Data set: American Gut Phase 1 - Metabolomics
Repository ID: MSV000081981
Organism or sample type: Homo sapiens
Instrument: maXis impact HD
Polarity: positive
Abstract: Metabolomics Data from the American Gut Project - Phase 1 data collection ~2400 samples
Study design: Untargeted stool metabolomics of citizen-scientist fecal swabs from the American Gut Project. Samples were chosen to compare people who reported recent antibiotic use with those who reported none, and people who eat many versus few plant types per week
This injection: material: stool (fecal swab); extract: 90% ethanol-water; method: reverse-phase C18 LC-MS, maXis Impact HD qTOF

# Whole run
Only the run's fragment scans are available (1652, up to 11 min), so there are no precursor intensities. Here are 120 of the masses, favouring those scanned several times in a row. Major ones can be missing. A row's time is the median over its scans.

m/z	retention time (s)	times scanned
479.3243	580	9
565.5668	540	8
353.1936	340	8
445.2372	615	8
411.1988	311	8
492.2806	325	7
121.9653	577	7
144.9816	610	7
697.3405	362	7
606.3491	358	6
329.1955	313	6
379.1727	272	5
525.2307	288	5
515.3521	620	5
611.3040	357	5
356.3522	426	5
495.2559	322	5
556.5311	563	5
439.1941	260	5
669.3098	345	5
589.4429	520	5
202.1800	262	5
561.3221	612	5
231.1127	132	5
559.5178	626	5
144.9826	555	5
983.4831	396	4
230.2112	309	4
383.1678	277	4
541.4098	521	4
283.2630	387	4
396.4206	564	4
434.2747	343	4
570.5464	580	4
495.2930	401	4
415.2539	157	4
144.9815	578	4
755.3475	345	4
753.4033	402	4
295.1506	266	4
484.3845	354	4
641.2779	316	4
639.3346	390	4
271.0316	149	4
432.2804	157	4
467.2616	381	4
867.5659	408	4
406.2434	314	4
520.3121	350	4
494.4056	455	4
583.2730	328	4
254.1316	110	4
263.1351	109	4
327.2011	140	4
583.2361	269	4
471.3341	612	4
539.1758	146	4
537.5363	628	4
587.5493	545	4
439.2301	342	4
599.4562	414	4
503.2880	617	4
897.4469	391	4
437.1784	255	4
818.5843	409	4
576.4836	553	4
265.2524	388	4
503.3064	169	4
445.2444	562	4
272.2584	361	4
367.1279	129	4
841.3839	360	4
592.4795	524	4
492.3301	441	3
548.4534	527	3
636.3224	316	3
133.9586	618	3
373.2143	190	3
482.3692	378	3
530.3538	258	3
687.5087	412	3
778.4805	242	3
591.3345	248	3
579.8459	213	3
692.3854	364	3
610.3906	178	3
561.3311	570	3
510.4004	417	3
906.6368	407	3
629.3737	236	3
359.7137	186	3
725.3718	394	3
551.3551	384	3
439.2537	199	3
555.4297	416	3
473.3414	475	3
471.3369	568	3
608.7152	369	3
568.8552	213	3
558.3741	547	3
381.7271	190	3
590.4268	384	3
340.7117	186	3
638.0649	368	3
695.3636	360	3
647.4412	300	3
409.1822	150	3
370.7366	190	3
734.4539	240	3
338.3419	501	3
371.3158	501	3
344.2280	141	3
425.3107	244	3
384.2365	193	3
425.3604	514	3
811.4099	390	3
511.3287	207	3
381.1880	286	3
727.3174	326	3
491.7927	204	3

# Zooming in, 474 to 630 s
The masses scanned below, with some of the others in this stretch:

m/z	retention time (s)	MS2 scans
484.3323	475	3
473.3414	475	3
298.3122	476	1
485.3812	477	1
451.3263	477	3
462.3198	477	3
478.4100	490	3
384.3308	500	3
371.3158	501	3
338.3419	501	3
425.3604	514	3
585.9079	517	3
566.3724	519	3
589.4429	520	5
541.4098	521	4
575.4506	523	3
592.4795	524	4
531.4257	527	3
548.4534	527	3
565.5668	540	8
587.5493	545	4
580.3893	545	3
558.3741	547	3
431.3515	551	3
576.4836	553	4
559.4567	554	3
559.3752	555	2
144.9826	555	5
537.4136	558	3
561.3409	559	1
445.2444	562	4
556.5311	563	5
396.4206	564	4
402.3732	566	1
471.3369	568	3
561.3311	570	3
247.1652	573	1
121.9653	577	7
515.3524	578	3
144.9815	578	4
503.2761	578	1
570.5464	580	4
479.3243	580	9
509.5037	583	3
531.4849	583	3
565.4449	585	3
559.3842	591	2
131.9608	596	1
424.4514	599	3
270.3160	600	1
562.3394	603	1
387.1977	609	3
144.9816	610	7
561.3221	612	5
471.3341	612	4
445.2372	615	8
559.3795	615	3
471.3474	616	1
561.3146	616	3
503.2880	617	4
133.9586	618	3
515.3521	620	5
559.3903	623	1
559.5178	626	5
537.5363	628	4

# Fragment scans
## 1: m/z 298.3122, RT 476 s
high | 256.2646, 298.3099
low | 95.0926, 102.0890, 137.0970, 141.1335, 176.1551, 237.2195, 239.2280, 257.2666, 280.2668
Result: Composition C19H40NO+; not identified further. A better scan would help confirm this.

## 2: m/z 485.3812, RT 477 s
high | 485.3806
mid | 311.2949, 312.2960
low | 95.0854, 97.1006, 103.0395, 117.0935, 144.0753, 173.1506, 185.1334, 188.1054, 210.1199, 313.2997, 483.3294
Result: Ion formula probably C28H53O6+. A better scan would help confirm this.

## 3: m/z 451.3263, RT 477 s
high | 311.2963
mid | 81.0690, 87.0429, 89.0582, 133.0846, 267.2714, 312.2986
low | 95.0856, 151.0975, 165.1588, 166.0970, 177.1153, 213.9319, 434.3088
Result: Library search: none. Formula: undetermined. Small ions: 95.0856 C7H11+, 87.0429 C4H7O2+, 81.0690 C6H9+.

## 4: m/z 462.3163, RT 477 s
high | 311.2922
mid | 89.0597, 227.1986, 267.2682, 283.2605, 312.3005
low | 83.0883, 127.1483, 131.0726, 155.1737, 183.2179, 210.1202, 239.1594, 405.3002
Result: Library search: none. Formula: undetermined. Small ions: 127.1483 C9H19+, 89.0597 C4H9O2+. Possible markers: 89.0597 (polyethylene glycol unit).

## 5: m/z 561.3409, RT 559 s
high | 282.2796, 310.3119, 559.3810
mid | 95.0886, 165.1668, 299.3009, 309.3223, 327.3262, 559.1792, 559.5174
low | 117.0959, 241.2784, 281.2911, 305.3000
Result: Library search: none. Formula: undetermined.

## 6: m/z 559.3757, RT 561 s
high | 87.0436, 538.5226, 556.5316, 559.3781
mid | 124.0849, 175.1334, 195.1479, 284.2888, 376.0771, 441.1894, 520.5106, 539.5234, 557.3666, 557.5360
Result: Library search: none. Formula: undetermined. Small ions: 87.0436 C4H7O2+.

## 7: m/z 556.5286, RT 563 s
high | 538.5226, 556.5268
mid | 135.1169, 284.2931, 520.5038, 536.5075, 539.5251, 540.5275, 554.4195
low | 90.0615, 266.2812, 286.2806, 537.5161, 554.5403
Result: Ion formula probably C34H70NO4+.

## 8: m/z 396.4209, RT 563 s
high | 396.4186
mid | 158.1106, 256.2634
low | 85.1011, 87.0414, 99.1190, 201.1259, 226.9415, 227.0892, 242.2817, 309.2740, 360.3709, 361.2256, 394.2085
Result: Ion formula probably C26H54NO+. A better scan would help confirm this.

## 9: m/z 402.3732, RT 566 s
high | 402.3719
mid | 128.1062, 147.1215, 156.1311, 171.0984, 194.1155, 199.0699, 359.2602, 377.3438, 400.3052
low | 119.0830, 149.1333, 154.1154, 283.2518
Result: Ion formula probably C27H48NO+. A better scan would help confirm this.

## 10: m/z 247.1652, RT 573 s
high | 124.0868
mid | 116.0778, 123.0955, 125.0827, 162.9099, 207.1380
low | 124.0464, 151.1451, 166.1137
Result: Ion formula probably C12H19N6+. A better scan would help confirm this. Confidence 0.88.
Peaks:
125.0827 C5H9N4+
124.0868 C6H10N3+

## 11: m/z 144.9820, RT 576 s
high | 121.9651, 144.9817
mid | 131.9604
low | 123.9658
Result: Reads as inorganic or metal-containing ion. Confidence 0.80.

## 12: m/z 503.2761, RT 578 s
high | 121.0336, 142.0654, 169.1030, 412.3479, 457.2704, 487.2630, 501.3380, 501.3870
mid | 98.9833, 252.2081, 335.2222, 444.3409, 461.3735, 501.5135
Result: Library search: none. Formula: undetermined. Precursor loses CH2O2 to 457.2704. Small ions: 142.0654 C10H8N+.

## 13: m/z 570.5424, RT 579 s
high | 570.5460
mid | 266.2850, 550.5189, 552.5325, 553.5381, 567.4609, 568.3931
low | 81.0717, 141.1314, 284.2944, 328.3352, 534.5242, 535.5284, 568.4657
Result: Composition C35H72NO4+; not identified further. A better scan would help confirm this.

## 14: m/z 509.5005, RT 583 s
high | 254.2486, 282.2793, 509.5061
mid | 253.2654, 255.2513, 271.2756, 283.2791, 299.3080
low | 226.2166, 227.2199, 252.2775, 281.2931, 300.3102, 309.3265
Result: Tentatively N-[2-(tetradecanoylamino)ethyl]hexadecanamide, CCCCCCCCCCCCCCCC(=O)NCCNC(=O)CCCCCCCCCCCCC or a related isomer (C32H64N2O2, [M+H]+). Confidence 0.70.
Peaks:
509.5061 C32H65N2O2+ precursor
309.3265 C20H41N2+
282.2793 C18H36NO+
281.2931 C18H37N2+
271.2756 C16H35N2O+
254.2486 C16H32NO+
226.2166 C14H28NO+

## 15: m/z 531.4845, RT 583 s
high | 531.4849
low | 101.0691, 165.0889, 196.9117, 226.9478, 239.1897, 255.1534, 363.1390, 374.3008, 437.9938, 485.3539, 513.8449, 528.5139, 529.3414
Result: Comes out with scan 14, and together they fit one molecule, C32H64N2O2, as [M+H]+ there and [M+Na]+ here. The ion is then C32H64N2NaO2+.

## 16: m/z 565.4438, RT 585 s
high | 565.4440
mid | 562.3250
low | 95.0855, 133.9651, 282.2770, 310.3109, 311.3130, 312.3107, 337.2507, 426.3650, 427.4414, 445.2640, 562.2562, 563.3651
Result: Ion formula probably C32H62NaO6+. Another ion of the same compound would help confirm this.

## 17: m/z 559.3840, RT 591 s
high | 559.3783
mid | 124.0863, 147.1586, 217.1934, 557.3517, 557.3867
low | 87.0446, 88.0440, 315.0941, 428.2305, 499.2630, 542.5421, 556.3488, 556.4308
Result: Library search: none. Formula: undetermined. Small ions: 124.0863 C6H10N3+, 87.0446 C4H7O2+.

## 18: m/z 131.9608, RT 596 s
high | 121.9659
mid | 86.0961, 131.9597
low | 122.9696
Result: Reads as inorganic or metal-containing ion. Confidence 0.80.

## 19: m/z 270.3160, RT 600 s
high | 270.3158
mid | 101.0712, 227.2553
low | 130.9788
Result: Ion formula probably C18H40N+.

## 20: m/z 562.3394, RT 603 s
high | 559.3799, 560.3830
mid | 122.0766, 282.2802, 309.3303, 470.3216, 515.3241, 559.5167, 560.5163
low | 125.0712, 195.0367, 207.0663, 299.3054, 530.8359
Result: Ion formula probably C32H44N5O4+.

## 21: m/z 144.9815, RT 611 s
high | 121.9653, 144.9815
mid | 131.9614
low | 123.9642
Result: Reads as inorganic or metal-containing ion. Confidence 0.80.

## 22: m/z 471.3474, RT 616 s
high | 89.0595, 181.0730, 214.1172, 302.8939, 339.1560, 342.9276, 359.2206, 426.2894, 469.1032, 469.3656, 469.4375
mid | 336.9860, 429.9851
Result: Ion formula probably C30H47O4+.

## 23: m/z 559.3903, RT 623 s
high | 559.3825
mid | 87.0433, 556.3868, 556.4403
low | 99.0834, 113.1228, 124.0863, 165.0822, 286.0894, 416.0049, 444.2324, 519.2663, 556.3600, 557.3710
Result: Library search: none. Formula: undetermined. Small ions: 124.0863 C6H10N3+, 87.0433 C4H7O2+.

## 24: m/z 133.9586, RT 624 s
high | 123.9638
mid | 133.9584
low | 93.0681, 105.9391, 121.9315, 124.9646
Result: Reads as inorganic or metal-containing ion. Confidence 0.65.

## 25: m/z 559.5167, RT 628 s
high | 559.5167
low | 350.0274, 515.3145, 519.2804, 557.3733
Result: Ion formula probably C34H68N2NaO2+. Another ion of the same compound would help confirm this.

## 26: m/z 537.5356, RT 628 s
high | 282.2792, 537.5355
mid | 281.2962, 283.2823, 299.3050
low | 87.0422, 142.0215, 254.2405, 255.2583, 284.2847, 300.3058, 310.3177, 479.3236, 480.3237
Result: Ion C34H69N2O2+, likely [M+H]+ of C34H68N2O2; structure open. A better scan would help confirm this. Confidence 0.93.
Structure candidates for C34H68N2O2 [M+H]+, most likely first:
N-[2-(hexadecanoylamino)ethyl]hexadecanamide, CCCCCCCCCCCCCCCC(=O)NCCNC(=O)CCCCCCCCCCCCCCC: 0.45
not listed: 0.55
Peaks:
537.5355 C34H69N2O2+ precursor
299.3050 C18H39N2O+
282.2792 C18H36NO+
281.2962 C18H37N2+

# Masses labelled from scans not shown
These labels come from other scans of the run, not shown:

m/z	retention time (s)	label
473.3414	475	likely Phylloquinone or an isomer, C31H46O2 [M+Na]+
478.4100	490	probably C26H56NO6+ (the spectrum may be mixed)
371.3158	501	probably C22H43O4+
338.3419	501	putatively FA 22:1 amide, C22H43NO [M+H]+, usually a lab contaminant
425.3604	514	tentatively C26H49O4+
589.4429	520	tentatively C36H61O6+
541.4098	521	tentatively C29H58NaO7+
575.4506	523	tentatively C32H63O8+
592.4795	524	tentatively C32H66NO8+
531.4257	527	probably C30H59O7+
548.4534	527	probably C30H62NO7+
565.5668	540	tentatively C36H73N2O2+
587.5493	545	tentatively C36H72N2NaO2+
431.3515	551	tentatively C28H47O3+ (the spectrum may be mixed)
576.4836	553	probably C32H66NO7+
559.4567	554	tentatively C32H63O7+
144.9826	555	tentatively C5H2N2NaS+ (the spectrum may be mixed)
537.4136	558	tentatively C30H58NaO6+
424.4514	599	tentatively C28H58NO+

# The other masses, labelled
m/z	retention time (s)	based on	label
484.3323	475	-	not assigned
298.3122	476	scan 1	probably C19H40NO+
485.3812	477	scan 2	tentatively C28H53O6+
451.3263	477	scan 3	not assigned
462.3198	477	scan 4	not assigned
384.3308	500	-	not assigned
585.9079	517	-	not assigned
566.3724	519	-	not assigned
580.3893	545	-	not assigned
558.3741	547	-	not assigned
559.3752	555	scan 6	not assigned
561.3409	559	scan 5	not assigned
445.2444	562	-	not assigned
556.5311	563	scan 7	tentatively C34H70NO4+
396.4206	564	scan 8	tentatively C26H54NO+
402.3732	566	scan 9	tentatively C27H48NO+
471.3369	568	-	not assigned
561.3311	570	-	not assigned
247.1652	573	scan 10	tentatively C12H19N6+
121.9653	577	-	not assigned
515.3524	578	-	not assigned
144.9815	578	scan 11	probably an inorganic or metal-containing ion
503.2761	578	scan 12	not assigned
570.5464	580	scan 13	probably C35H72NO4+
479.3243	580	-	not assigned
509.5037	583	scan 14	tentatively N-[2-(tetradecanoylamino)ethyl]hexadecanamide or an isomer, C32H64N2O2 [M+H]+, usually a lab contaminant
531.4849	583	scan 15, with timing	probably [M+Na]+ of the molecule that gives 509.5037 (C32H64N2O2), usually a lab contaminant
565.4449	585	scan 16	tentatively C32H62NaO6+
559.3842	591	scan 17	not assigned
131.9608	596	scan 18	probably an inorganic or metal-containing ion
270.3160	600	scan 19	tentatively C18H40N+
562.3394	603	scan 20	tentatively C32H44N5O4+
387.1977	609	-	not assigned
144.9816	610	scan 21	probably an inorganic or metal-containing ion
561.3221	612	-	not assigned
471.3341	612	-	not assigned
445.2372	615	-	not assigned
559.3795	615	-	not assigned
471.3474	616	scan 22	tentatively C30H47O4+
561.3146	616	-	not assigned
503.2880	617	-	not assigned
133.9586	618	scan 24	probably an inorganic or metal-containing ion
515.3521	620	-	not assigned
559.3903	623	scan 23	not assigned
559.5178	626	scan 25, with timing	probably [M+Na]+ of the molecule that gives 537.5363 (C34H68N2O2)
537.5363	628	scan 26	probably C34H68N2O2 [M+H]+

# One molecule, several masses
- At 583 s, 2 masses probably come from one molecule, tentatively N-[2-(tetradecanoylamino)ethyl]hexadecanamide or an isomer (C32H64N2O2), usually a lab contaminant: 509.5037 [M+H]+ and 531.4849 [M+Na]+.
- At 628 s, 2 masses probably come from one molecule, C34H68N2O2: 537.5363 [M+H]+ and 559.5178 [M+Na]+.